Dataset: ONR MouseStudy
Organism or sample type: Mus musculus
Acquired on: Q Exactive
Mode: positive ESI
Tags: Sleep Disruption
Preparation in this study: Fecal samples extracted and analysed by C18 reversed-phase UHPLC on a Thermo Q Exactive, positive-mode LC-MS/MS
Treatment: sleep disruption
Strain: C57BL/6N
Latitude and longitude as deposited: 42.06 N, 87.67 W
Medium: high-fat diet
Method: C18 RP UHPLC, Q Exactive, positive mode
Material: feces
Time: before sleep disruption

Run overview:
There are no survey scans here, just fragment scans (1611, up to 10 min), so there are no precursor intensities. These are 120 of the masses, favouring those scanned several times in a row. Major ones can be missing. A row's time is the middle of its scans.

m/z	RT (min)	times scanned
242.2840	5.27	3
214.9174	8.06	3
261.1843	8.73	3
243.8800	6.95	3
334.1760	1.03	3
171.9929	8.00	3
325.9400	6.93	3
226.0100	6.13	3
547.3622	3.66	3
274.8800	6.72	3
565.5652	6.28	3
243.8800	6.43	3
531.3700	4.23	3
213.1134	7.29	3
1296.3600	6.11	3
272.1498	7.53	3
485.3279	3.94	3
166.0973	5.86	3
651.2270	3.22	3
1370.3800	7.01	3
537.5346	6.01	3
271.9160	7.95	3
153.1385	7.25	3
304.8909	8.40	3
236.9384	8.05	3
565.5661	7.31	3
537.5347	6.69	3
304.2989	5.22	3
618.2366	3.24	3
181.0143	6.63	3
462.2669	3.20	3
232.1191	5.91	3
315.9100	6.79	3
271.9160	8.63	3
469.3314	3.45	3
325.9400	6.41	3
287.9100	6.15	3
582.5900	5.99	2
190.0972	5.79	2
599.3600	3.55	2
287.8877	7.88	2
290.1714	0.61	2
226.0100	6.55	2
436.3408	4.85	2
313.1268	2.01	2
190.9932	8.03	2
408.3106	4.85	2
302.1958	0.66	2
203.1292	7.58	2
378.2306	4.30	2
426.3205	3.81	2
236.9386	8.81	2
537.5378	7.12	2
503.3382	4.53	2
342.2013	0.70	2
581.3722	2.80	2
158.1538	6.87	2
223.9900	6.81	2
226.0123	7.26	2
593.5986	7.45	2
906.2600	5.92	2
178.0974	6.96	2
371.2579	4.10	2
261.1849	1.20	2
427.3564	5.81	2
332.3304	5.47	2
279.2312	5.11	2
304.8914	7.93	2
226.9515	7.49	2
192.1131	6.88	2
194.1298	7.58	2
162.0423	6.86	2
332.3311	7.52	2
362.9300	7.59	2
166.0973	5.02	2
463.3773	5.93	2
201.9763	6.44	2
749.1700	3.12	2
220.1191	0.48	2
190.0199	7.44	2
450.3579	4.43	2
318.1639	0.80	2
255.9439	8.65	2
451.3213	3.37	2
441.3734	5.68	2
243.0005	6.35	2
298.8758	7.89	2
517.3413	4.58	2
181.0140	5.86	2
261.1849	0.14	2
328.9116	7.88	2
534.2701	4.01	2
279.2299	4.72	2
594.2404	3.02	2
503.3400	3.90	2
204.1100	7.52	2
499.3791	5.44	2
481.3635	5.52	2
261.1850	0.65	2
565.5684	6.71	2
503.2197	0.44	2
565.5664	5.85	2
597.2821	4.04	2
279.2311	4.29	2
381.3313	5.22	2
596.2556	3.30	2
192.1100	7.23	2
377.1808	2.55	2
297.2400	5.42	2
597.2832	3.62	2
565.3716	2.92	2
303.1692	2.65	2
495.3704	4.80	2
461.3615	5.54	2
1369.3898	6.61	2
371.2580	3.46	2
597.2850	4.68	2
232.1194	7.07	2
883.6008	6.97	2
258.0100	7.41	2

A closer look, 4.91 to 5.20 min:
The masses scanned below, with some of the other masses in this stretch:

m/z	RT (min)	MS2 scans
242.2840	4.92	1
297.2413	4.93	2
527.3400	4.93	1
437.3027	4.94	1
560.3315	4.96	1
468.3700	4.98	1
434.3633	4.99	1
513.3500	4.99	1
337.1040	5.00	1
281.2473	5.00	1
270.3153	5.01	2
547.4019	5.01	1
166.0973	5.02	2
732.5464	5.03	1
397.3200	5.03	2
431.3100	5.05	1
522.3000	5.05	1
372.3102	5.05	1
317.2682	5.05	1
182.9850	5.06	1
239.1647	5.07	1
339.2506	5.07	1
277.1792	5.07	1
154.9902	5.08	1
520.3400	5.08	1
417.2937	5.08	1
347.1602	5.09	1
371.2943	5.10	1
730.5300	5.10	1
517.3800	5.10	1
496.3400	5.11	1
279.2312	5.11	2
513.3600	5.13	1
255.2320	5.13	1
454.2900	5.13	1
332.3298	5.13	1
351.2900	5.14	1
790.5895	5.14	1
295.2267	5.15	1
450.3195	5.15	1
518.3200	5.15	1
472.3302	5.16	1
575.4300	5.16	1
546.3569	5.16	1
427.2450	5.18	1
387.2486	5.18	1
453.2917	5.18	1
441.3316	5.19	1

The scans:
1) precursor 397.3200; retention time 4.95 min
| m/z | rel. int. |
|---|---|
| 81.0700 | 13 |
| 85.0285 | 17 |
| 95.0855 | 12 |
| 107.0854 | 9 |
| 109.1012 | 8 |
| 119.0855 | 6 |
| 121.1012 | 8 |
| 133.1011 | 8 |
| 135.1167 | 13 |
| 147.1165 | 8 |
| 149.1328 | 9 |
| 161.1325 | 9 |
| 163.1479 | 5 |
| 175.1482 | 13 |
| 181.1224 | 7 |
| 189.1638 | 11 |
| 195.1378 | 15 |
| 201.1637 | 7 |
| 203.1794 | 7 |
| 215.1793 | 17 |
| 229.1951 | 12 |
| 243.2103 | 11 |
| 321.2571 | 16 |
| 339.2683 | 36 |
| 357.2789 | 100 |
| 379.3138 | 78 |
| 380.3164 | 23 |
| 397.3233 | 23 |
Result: Low-mass fragments fit 161.1325 C12H17+, 149.1328 C11H17+, 135.1167 C10H15+, 133.1011 C10H13+, 121.1012 C9H13+, 119.0855 C9H11+, 109.1012 C8H13+, 107.0854 C8H11+, 95.0855 C7H11+, 85.0285 C4H5O2+, 81.0700 C6H9+.

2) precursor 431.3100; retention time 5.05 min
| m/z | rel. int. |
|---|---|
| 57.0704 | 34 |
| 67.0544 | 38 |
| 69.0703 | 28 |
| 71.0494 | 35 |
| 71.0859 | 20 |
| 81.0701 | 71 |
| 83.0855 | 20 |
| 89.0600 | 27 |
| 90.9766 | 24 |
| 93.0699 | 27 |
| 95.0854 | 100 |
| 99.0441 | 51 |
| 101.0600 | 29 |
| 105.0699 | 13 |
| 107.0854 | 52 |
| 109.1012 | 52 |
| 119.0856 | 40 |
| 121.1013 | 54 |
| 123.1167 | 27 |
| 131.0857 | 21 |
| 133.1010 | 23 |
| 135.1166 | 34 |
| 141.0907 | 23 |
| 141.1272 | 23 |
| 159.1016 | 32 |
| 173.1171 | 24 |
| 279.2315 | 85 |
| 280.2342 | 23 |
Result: C22H43N2O6+; most likely C22H42N2O6 as [M+H]+. No structure assigned. A better scan would help confirm this.
Possible structures for C22H42N2O6 [M+H]+ (probability):
  11% N-3-hydroxy-13-methyl-hexadecanoyl glycyl-serine, CC(C)CCCCCCCCCCCC(O)CC(=O)NCC(=O)NC(CO)C(=O)O
  3% CCCCCCCCCCCCCCC(O)CC(=O)NCC(=O)NC(CO)C(=O)O (in silico)
  3% CCCC(C)CCCCCCCCCC(O)CC(=O)NCC(=O)NC(CO)C(=O)O
  83% not listed
Fragment ions:
  279.2315 = C18H31O2+
  173.1171 = C9H17O3+
  159.1016 = C8H15O3+
  141.1272 = C9H17O+
  141.0907 = C8H13O2+
  135.1166 = C10H15+
  133.1010 = C10H13+
  131.0857 = C10H11+
  123.1167 = C9H15+
  121.1013 = C9H13+
  119.0856 = C9H11+
  109.1012 = C8H13+
  107.0854 = C8H11+
  105.0699 = C8H9+
  101.0600 = C5H9O2+
  99.0441 = C5H7O2+
  95.0854 = C7H11+
  93.0699 = C7H9+
  83.0855 = C6H11+
  81.0701 = C6H9+
  71.0859 = C5H11+
  71.0494 = C4H7O+
  69.0703 = C5H9+
  67.0544 = C5H7+
  57.0704 = C4H9+

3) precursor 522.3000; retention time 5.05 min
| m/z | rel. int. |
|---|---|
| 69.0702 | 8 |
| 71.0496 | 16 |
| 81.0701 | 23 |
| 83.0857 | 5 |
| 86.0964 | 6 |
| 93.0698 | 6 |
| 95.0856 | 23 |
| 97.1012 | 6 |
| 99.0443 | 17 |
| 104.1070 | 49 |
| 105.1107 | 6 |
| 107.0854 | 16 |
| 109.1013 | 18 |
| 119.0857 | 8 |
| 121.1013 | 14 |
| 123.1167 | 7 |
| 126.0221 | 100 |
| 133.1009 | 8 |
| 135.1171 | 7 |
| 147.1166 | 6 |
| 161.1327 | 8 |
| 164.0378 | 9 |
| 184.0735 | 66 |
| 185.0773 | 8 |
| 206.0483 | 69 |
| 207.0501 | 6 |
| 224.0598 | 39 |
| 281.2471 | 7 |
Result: Low-mass fragments fit 161.1327 C12H17+, 147.1166 C11H15+, 135.1171 C10H15+, 123.1167 C9H15+, 121.1013 C9H13+, 119.0857 C9H11+, 109.1013 C8H13+, 107.0854 C8H11+, 104.1070 C5H14NO+, 97.1012 C7H13+, 95.0856 C7H11+, 93.0698 C7H9+, 86.0964 C5H12N+, 83.0857 C6H11+, 81.0701 C6H9+, 69.0702 C5H9+. Commonly read as 104.1070 (choline), though other structures fit.

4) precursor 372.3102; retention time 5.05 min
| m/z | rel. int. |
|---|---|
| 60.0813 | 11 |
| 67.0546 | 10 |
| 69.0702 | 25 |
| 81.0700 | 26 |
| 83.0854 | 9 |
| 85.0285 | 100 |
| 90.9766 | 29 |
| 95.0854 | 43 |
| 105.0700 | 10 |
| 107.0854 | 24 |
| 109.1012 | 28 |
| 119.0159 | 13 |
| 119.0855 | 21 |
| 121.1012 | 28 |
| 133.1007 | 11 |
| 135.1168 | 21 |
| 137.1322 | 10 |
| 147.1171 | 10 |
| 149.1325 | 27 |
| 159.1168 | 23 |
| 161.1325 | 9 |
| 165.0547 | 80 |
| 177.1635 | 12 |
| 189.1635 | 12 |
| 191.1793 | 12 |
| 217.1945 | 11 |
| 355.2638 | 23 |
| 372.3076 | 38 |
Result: Ion formula C21H42NO4+; adduct and structure open. Likely class: Fatty Acyls.
Fragment ions:
  372.3076 = C21H42NO4+ (precursor)
  191.1793 = C14H23+
  189.1635 = C14H21+
  177.1635 = C13H21+
  161.1325 = C12H17+
  159.1168 = C12H15+
  149.1325 = C11H17+
  147.1171 = C11H15+
  137.1322 = C10H17+
  135.1168 = C10H15+
  133.1007 = C10H13+
  121.1012 = C9H13+
  119.0855 = C9H11+
  109.1012 = C8H13+
  107.0854 = C8H11+
  105.0700 = C8H9+
  95.0854 = C7H11+
  85.0285 = C4H5O2+
  83.0854 = C6H11+
  81.0700 = C6H9+
  69.0702 = C5H9+
  67.0546 = C5H7+
  60.0813 = C3H10N+

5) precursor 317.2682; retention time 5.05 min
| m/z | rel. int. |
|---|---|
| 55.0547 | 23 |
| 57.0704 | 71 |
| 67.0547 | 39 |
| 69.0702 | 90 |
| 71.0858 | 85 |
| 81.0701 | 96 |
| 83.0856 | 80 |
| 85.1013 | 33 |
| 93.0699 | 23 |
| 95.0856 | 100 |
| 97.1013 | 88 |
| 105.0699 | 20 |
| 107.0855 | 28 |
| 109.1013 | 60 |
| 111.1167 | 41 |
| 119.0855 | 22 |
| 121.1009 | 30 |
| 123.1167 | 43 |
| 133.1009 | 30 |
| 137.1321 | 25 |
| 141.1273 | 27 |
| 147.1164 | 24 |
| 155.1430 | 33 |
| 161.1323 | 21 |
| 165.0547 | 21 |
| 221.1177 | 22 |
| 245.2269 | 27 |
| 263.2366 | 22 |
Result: C18H36O4, [M+H]+: 9,10-Dihydroxystearic acid or an isomer (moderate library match). CCCCCCCCC(O)C(O)CCCCCCCC(=O)O Branching and double-bond position are not determined by this spectrum. Belongs to Lipids and lipid-like molecules > Fatty Acyls.
Fragment ions:
  263.2366 = C18H31O+ (loss of 3 H2O)
  109.1013 = C8H13+
  97.1013 = C7H13+
  95.0856 = C7H11+
  83.0856 = C6H11+
  81.0701 = C6H9+
  71.0858 = C5H11+
  69.0702 = C5H9+
  67.0547 = C5H7+
  57.0704 = C4H9+
  55.0547 = C4H7+

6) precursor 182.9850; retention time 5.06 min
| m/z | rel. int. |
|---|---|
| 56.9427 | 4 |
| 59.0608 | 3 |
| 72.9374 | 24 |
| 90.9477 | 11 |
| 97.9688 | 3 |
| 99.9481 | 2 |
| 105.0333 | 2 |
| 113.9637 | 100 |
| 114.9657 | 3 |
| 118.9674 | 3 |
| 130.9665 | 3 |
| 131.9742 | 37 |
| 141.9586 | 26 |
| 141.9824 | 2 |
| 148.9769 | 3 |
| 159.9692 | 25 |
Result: Likely inorganic or metal-containing ion.

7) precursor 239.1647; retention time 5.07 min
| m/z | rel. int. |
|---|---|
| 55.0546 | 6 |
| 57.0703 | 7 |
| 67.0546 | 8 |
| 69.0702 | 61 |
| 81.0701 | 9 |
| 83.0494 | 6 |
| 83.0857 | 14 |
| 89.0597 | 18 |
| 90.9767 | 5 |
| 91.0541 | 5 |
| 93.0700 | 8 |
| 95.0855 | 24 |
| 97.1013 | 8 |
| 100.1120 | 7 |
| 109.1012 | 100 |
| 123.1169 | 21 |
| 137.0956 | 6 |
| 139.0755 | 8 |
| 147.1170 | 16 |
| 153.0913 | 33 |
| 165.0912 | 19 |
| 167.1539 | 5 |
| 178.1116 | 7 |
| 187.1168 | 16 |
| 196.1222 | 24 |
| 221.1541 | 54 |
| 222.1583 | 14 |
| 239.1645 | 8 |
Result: Ion formula C14H23O3+; adduct and structure open.
Fragment ions:
  239.1645 = C14H23O3+ (precursor)
  221.1541 = C14H21O2+ (loss of H2O)
  165.0912 = C10H13O2+ (loss of C4H10O)
  153.0913 = C9H13O2+ (loss of C5H10O)
  147.1170 = C11H15+ (loss of C3H8O3)
  139.0755 = C8H11O2+
  137.0956 = C9H13O+
  123.1169 = C9H15+
  109.1012 = C8H13+
  97.1013 = C7H13+
  95.0855 = C7H11+
  93.0700 = C7H9+
  91.0541 = C7H7+
  83.0857 = C6H11+
  83.0494 = C5H7O+
  81.0701 = C6H9+
  69.0702 = C5H9+
  67.0546 = C5H7+
  57.0703 = C4H9+
  55.0546 = C4H7+

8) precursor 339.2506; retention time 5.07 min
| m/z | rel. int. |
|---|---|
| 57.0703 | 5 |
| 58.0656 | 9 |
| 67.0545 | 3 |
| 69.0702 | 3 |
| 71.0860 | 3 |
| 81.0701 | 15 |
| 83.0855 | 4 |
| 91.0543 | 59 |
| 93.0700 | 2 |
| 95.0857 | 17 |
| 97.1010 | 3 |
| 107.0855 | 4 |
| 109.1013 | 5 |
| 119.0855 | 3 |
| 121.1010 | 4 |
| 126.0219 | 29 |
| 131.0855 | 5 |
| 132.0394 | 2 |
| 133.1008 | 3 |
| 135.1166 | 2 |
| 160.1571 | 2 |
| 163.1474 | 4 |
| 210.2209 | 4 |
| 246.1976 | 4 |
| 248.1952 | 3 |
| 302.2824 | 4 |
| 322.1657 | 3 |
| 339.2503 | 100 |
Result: Appears at about the same time as scan 5, and together they fit one molecule, C18H36O4, as [M+H]+ there and [M+Na]+ here. That would make the ion C18H36NaO4+.
Fragment ions:
  339.2503 = C18H36NaO4+ (precursor)
  163.1474 = C12H19+
  135.1166 = C10H15+
  133.1008 = C10H13+
  131.0855 = C10H11+
  121.1010 = C9H13+
  119.0855 = C9H11+
  109.1013 = C8H13+
  107.0855 = C8H11+
  97.1010 = C7H13+
  95.0857 = C7H11+
  93.0700 = C7H9+
  91.0543 = C7H7+
  83.0855 = C6H11+
  81.0701 = C6H9+
  71.0860 = C5H11+
  69.0702 = C5H9+
  67.0545 = C5H7+
  57.0703 = C4H9+

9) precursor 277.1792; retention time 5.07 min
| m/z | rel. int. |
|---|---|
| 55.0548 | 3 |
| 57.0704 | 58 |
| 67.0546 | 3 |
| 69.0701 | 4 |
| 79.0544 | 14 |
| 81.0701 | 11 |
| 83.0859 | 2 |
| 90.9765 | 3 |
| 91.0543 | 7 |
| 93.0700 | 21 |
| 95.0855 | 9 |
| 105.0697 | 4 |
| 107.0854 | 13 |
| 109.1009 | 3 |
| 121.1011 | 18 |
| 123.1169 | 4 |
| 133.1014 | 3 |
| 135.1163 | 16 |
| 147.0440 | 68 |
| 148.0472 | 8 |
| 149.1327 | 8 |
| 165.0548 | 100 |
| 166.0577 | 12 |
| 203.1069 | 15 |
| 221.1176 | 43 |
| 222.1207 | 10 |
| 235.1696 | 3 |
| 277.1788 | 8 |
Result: [M+H]+ of C17H24O3; best candidate, uncertain: 3,5-Di-tert-butyl-4-hydroxycinnamic acid, (E)-, CC(C)(C)c1cc(C=CC(=O)O)cc(C(C)(C)C)c1O.
Possible structures for C17H24O3 [M+H]+ (probability):
  63% 3,5-Di-tert-butyl-4-hydroxycinnamic acid, (E)-, CC(C)(C)c1cc(C=CC(=O)O)cc(C(C)(C)C)c1O
  4% 3-(3,5-ditert-butyl-2-hydroxyphenyl)prop-2-enoic acid, CC(C)(C)c1cc(C=CC(=O)O)c(O)c(C(C)(C)C)c1
  3% 6,8-ditert-butyl-2-hydroxy-2,3-dihydrochromen-4-one, CC(C)(C)c1cc2c(c(C(C)(C)C)c1)OC(O)CC2=O
  30% not listed
Fragment ions:
  277.1788 = C17H25O3+ (precursor)
  221.1176 = C13H17O3+ (loss of C4H8)
  203.1069 = C13H15O2+ (loss of C4H10O)
  165.0548 = C9H9O3+
  149.1327 = C11H17+
  147.0440 = C9H7O2+
  135.1163 = C10H15+
  121.1011 = C9H13+
  107.0854 = C8H11+
  95.0855 = C7H11+
  93.0700 = C7H9+
  91.0543 = C7H7+
  81.0701 = C6H9+
  79.0544 = C6H7+
  57.0704 = C4H9+

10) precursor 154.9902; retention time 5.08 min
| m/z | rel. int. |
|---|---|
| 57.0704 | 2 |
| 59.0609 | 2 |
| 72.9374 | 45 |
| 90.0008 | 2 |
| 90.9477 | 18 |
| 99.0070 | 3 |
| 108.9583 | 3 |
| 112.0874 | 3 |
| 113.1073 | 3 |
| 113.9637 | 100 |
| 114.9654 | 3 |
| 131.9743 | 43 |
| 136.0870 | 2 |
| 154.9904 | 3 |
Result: Likely inorganic or metal-containing ion.

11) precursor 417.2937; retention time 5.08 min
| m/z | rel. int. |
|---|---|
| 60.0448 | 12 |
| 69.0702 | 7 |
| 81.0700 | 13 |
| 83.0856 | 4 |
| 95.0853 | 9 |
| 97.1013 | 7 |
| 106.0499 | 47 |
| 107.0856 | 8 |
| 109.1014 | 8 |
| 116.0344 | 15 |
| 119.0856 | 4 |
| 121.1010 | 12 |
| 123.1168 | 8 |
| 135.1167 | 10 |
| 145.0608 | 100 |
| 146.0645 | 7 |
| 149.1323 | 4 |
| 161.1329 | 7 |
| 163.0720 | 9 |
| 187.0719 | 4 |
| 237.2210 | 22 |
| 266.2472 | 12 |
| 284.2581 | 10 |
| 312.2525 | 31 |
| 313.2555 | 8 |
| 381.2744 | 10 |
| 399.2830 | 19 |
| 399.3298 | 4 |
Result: C21H41N2O6+; most likely C21H40N2O6 as [M+H]+. No structure assigned. Likely class: Carboxylic acids and derivatives. A better scan would help confirm this.
Possible structures for C21H40N2O6 [M+H]+ (probability):
  12% CCCCCCCCCCCCCC(O)CC(=O)NCC(=O)NC(CO)C(=O)O (in silico)
  5% CC(C)CCCCCCCCCCC(O)CC(=O)NCC(=O)NC(CO)C(=O)O (in silico)
  83% not listed
Fragment ions:
  399.2830 = C21H39N2O5+ (loss of H2O)
  381.2744 = C21H37N2O4+ (loss of 2 H2O)
  312.2525 = C18H34NO3+
  284.2581 = C17H34NO2+
  266.2472 = C17H32NO+
  237.2210 = C16H29O+
  187.0719 = C7H11N2O4+
  163.0720 = C5H11N2O4+
  161.1329 = C12H17+
  149.1323 = C11H17+
  145.0608 = C5H9N2O3+
  135.1167 = C10H15+
  123.1168 = C9H15+
  121.1010 = C9H13+
  119.0856 = C9H11+
  116.0344 = C4H6NO3+
  109.1014 = C8H13+
  107.0856 = C8H11+
  106.0499 = C3H8NO3+
  97.1013 = C7H13+
  95.0853 = C7H11+
  83.0856 = C6H11+
  81.0700 = C6H9+
  69.0702 = C5H9+
  60.0448 = C2H6NO+

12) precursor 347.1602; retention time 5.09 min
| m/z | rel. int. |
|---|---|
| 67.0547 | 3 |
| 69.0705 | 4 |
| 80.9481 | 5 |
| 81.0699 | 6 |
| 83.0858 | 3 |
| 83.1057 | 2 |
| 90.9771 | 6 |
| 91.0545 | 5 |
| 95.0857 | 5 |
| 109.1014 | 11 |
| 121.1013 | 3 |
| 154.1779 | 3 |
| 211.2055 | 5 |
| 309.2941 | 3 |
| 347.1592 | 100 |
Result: Low-mass fragments fit 121.1013 C9H13+, 109.1014 C8H13+, 95.0857 C7H11+, 91.0545 C7H7+, 83.0858 C6H11+, 81.0699 C6H9+, 69.0705 C5H9+, 67.0547 C5H7+. Commonly read as 91.0545 (benzyl or tropylium), though other structures fit.

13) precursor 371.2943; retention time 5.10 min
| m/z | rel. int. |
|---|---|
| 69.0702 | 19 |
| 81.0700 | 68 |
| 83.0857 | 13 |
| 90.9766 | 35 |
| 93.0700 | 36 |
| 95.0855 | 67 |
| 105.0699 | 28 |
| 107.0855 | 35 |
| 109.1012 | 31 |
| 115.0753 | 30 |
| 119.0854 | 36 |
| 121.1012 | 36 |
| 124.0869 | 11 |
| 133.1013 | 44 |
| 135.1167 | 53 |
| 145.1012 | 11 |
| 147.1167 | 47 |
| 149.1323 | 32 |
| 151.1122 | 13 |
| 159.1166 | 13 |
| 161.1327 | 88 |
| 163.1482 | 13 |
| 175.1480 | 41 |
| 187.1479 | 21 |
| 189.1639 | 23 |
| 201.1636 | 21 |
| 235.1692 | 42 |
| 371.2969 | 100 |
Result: Best ion formula, uncertain: C25H39O2+.
Fragment ions:
  371.2969 = C25H39O2+ (precursor)
  235.1692 = C15H23O2+
  201.1636 = C15H21+
  189.1639 = C14H21+
  187.1479 = C14H19+
  175.1480 = C13H19+
  163.1482 = C12H19+
  161.1327 = C12H17+
  159.1166 = C12H15+
  151.1122 = C10H15O+
  149.1323 = C11H17+
  147.1167 = C11H15+
  145.1012 = C11H13+
  135.1167 = C10H15+
  133.1013 = C10H13+
  121.1012 = C9H13+
  119.0854 = C9H11+
  115.0753 = C6H11O2+
  109.1012 = C8H13+
  107.0855 = C8H11+
  105.0699 = C8H9+
  95.0855 = C7H11+
  93.0700 = C7H9+
  83.0857 = C6H11+
  81.0700 = C6H9+
  69.0702 = C5H9+

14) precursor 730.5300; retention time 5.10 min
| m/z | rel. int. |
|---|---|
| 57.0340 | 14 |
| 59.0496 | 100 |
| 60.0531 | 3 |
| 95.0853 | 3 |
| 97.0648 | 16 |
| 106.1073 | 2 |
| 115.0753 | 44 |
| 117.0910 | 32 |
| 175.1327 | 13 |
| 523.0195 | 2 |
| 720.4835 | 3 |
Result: Best ion formula, uncertain: C36H76NO13+.
Possible structures for C36H72O13 [M+NH4]+ (probability):
  12% CC(O)COC(C)COC(C)COC(C)COC(C)COC(C)COC(C)COC(C)COC(C)COC(C)COC(C)COCC1CO1 (in silico)
  88% not listed
Fragment ions:
  175.1327 = C9H19O3+
  117.0910 = C6H13O2+
  115.0753 = C6H11O2+
  97.0648 = C6H9O+
  59.0496 = C3H7O+
  57.0340 = C3H5O+

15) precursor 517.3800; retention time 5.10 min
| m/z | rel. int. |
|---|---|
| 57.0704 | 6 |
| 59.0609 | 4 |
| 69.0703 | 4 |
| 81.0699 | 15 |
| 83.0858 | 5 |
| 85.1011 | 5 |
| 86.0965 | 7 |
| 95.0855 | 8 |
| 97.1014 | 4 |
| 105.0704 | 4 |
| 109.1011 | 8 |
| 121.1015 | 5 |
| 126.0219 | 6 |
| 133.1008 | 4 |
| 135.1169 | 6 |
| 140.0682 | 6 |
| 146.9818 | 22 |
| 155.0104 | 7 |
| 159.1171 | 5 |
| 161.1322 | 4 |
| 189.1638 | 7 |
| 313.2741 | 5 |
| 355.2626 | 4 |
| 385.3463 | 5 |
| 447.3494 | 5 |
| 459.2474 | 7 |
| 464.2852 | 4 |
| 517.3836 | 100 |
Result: Low-mass fragments fit 159.1171 C12H15+, 135.1169 C10H15+, 121.1015 C9H13+, 109.1011 C8H13+, 105.0704 C8H9+, 97.1014 C7H13+, 95.0855 C7H11+, 86.0965 C5H12N+, 85.1011 C6H13+, 83.0858 C6H11+, 81.0699 C6H9+, 69.0703 C5H9+, 59.0609 C2H7N2+, 57.0704 C4H9+. Commonly read as 86.0965 (leucine or isoleucine immonium), though other structures fit.

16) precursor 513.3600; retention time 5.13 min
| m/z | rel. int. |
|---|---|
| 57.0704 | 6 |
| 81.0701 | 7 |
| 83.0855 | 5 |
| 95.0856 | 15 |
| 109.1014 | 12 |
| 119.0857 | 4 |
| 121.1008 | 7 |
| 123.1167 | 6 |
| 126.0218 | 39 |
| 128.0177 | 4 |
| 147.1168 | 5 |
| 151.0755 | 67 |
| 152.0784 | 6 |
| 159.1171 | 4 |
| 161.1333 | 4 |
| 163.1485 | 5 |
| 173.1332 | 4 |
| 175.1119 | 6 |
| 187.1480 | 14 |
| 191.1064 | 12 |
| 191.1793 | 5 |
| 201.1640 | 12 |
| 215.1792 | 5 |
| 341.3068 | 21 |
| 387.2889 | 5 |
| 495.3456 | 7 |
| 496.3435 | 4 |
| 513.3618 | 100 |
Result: Low-mass fragments fit 173.1332 C13H17+, 163.1485 C12H19+, 161.1333 C12H17+, 159.1171 C12H15+, 147.1168 C11H15+, 123.1167 C9H15+, 119.0857 C9H11+, 109.1014 C8H13+, 95.0856 C7H11+, 83.0855 C6H11+, 81.0701 C6H9+, 57.0704 C4H9+.

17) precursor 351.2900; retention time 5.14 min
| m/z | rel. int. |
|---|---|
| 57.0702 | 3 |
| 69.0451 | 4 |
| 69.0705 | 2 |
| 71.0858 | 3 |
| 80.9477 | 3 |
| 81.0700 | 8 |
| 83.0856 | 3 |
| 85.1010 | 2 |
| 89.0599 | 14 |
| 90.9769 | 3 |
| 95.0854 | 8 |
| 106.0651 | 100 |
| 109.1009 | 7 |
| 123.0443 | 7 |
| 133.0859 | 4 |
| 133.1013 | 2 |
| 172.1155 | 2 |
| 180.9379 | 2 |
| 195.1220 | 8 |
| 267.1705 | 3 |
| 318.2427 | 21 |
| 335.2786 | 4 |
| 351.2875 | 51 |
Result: Low-mass fragments fit 109.1009 C8H13+, 106.0651 C7H8N+, 95.0854 C7H11+, 89.0599 C4H9O2+, 81.0700 C6H9+.

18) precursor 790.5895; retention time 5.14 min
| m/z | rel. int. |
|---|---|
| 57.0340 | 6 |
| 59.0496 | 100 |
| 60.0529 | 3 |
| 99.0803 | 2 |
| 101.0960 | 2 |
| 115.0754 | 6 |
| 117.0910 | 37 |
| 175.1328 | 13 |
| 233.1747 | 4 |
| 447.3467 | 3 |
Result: [M+NH4]+ of C39H80O14, probably CC(O)COC(C)COC(C)COC(C)COC(C)COC(C)COC(C)COC(C)COC(C)COC(C)COC(C)COC(C)COC(C)CO. Likely class: Organooxygen compounds.
Possible structures for C39H80O14 [M+NH4]+ (probability):
  77% CC(O)COC(C)COC(C)COC(C)COC(C)COC(C)COC(C)COC(C)COC(C)COC(C)COC(C)COC(C)COC(C)CO
  23% not listed
Fragment ions:
  233.1747 = C12H25O4+
  175.1328 = C9H19O3+
  117.0910 = C6H13O2+
  115.0754 = C6H11O2+
  59.0496 = C3H7O+
  57.0340 = C3H5O+

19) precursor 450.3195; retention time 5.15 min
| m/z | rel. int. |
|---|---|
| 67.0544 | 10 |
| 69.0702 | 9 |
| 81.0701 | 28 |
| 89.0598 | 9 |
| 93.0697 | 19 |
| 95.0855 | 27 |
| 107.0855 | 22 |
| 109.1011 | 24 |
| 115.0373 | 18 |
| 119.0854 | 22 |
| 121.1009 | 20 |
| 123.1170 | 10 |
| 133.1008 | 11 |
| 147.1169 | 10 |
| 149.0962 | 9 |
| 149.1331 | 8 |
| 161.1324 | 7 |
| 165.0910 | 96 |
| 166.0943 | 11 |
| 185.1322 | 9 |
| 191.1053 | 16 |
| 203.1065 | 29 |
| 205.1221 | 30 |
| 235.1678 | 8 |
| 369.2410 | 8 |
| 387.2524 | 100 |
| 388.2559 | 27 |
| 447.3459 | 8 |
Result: Ion formula C26H44NO5+; adduct and structure open.
Fragment ions:
  387.2524 = C24H35O4+
  369.2410 = C24H33O3+
  235.1678 = C15H23O2+
  205.1221 = C13H17O2+
  203.1065 = C13H15O2+
  191.1053 = C12H15O2+
  185.1322 = C14H17+
  165.0910 = C10H13O2+
  161.1324 = C12H17+
  149.1331 = C11H17+
  149.0962 = C10H13O+
  147.1169 = C11H15+
  133.1008 = C10H13+
  123.1170 = C9H15+
  121.1009 = C9H13+
  119.0854 = C9H11+
  109.1011 = C8H13+
  107.0855 = C8H11+
  95.0855 = C7H11+
  93.0697 = C7H9+
  81.0701 = C6H9+
  69.0702 = C5H9+
  67.0544 = C5H7+

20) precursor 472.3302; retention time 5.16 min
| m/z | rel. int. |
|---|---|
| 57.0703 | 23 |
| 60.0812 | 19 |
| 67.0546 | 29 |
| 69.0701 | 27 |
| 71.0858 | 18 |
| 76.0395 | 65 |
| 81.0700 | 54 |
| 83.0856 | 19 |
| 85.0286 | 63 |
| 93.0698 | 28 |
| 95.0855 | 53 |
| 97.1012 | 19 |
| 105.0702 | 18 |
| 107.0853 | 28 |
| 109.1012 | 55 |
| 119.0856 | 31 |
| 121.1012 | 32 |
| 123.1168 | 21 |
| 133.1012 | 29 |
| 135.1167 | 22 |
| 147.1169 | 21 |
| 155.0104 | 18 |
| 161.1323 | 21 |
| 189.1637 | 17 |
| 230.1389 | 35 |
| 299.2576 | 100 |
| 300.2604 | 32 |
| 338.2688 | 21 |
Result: Best ion formula, uncertain: C25H46NO7+. The call may need more than this one scan.
Fragment ions:
  338.2688 = C20H36NO3+
  299.2576 = C18H35O3+
  230.1389 = C11H20NO4+
  189.1637 = C14H21+
  161.1323 = C12H17+
  147.1169 = C11H15+
  135.1167 = C10H15+
  133.1012 = C10H13+
  123.1168 = C9H15+
  121.1012 = C9H13+
  119.0856 = C9H11+
  109.1012 = C8H13+
  107.0853 = C8H11+
  105.0702 = C8H9+
  97.1012 = C7H13+
  95.0855 = C7H11+
  93.0698 = C7H9+
  85.0286 = C4H5O2+
  83.0856 = C6H11+
  81.0700 = C6H9+
  71.0858 = C5H11+
  69.0701 = C5H9+
  67.0546 = C5H7+
  57.0703 = C4H9+

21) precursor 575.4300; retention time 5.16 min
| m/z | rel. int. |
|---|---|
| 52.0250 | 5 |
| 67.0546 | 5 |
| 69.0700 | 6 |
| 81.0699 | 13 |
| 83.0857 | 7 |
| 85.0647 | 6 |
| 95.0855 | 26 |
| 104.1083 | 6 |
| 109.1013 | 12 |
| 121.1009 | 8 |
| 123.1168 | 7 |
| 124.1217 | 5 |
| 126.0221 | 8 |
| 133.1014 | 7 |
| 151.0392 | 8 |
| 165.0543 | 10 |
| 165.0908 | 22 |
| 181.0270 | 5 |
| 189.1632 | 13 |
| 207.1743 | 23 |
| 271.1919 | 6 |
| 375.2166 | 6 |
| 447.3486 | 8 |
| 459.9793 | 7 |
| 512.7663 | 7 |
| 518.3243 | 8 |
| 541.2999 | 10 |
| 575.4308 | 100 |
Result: Best ion formula, uncertain: C35H59O6+.
Possible structures for C35H58O6 [M+H]+ (probability):
  23% Stigmasterol glucoside, CCC(C=CC(C)C1CCC2C3CC=C4CC(OC5OC(CO)C(O)C(O)C5O)CCC4(C)C3CCC12C)C(C)C
  77% not listed
Fragment ions:
  575.4308 = C35H59O6+ (precursor)
  447.3486 = C28H47O4+
  375.2166 = C22H31O5+
  271.1919 = C15H27O4+
  207.1743 = C14H23O+
  189.1632 = C14H21+
  165.0908 = C10H13O2+
  165.0543 = C9H9O3+
  151.0392 = C8H7O3+
  133.1014 = C10H13+
  123.1168 = C9H15+
  121.1009 = C9H13+
  109.1013 = C8H13+
  95.0855 = C7H11+
  85.0647 = C5H9O+
  83.0857 = C6H11+
  81.0699 = C6H9+
  69.0700 = C5H9+
  67.0546 = C5H7+

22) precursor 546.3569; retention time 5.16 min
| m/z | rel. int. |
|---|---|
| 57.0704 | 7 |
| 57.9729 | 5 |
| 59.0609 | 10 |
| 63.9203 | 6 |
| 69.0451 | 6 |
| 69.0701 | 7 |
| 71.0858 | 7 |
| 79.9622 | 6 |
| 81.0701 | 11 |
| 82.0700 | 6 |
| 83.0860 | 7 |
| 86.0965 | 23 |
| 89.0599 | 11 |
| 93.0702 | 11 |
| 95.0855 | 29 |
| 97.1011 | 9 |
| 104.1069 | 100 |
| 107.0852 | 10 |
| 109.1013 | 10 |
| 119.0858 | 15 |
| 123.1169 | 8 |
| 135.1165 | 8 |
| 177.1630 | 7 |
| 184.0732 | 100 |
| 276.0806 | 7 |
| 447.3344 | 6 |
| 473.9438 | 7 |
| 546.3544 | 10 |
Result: Lipid: LPC 20:3 (C28H52NO7P, [M+H]+). Double-bond position and branching are not determined.
Fragment ions:
  546.3544 = C28H53NO7P+ (precursor)
  184.0732 = C5H15NO4P+
  177.1630 = C13H21+
  135.1165 = C10H15+
  123.1169 = C9H15+
  119.0858 = C9H11+
  109.1013 = C8H13+
  107.0852 = C8H11+
  104.1069 = C5H14NO+
  97.1011 = C7H13+
  95.0855 = C7H11+
  93.0702 = C7H9+
  86.0965 = C5H12N+
  83.0860 = C6H11+
  81.0701 = C6H9+
  71.0858 = C5H11+
  69.0701 = C5H9+
  57.0704 = C4H9+

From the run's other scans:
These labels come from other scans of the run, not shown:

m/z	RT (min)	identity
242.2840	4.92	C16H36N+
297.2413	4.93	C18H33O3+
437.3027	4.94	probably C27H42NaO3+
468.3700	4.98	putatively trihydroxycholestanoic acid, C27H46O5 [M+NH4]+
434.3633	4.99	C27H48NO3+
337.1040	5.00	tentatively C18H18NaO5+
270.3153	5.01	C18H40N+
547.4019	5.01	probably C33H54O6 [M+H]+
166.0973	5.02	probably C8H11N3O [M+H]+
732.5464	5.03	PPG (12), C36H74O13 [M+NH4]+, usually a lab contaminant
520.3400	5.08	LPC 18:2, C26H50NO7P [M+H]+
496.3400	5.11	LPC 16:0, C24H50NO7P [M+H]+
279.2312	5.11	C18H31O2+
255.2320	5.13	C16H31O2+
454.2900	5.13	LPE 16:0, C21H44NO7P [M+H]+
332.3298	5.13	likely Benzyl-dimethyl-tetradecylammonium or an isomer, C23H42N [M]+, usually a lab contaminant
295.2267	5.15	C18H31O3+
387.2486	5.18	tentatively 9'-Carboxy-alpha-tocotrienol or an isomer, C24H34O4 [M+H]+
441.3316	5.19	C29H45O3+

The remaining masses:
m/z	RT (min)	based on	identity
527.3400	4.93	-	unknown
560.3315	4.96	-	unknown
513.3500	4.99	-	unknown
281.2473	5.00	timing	probably [M+H-2H2O]+ of the molecule that gives 317.2682 (tentatively 9,10-Dihydroxystearic acid or an isomer)
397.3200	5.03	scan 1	unknown
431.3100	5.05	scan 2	probably C22H42N2O6 [M+H]+
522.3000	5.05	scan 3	unknown
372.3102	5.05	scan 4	C21H42NO4+
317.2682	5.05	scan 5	tentatively 9,10-Dihydroxystearic acid or an isomer, C18H36O4 [M+H]+
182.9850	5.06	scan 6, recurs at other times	probably an inorganic or metal-containing ion (perhaps background, or a peak's tail)
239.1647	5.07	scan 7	C14H23O3+
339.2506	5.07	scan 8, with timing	probably [M+Na]+ of the molecule that gives 317.2682 (tentatively 9,10-Dihydroxystearic acid or an isomer)
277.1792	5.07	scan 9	tentatively 3,5-Di-tert-butyl-4-hydroxycinnamic acid, (E)-, C17H24O3 [M+H]+, usually a lab contaminant
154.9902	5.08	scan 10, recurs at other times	probably an inorganic or metal-containing ion (perhaps background, or a peak's tail)
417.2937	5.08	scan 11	probably C21H40N2O6 [M+H]+
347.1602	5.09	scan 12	unknown
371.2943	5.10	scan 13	tentatively C25H39O2+
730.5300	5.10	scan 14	tentatively C36H76NO13+
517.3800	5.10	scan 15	unknown
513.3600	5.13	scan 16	unknown
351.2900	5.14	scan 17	unknown
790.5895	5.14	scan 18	likely CC(O)COC(C)COC(C)COC(C)COC(C)COC(C)COC(C)COC(C)COC(C)COC(C)COC(C)COC(C)COC(C)CO, C39H80O14 [M+NH4]+, usually a lab contaminant
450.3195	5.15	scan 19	C26H44NO5+
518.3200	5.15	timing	probably [M+Na]+ of the molecule that gives 496.3400 (LPC 16:0)
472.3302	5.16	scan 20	tentatively C25H46NO7+
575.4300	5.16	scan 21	tentatively C35H59O6+
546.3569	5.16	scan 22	LPC 20:3, C28H52NO7P [M+H]+
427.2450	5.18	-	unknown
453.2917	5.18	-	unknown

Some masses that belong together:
- At 5.05 min, 3 masses probably come from one molecule, tentatively 9,10-Dihydroxystearic acid or an isomer (C18H36O4): 317.2682 [M+H]+, 339.2506 [M+Na]+ and 281.2473 [M+H-2H2O]+.
- At 5.11 min, 2 masses probably come from one molecule, LPC 16:0 (C24H50NO7P): 496.3400 [M+H]+ and 518.3200 [M+Na]+.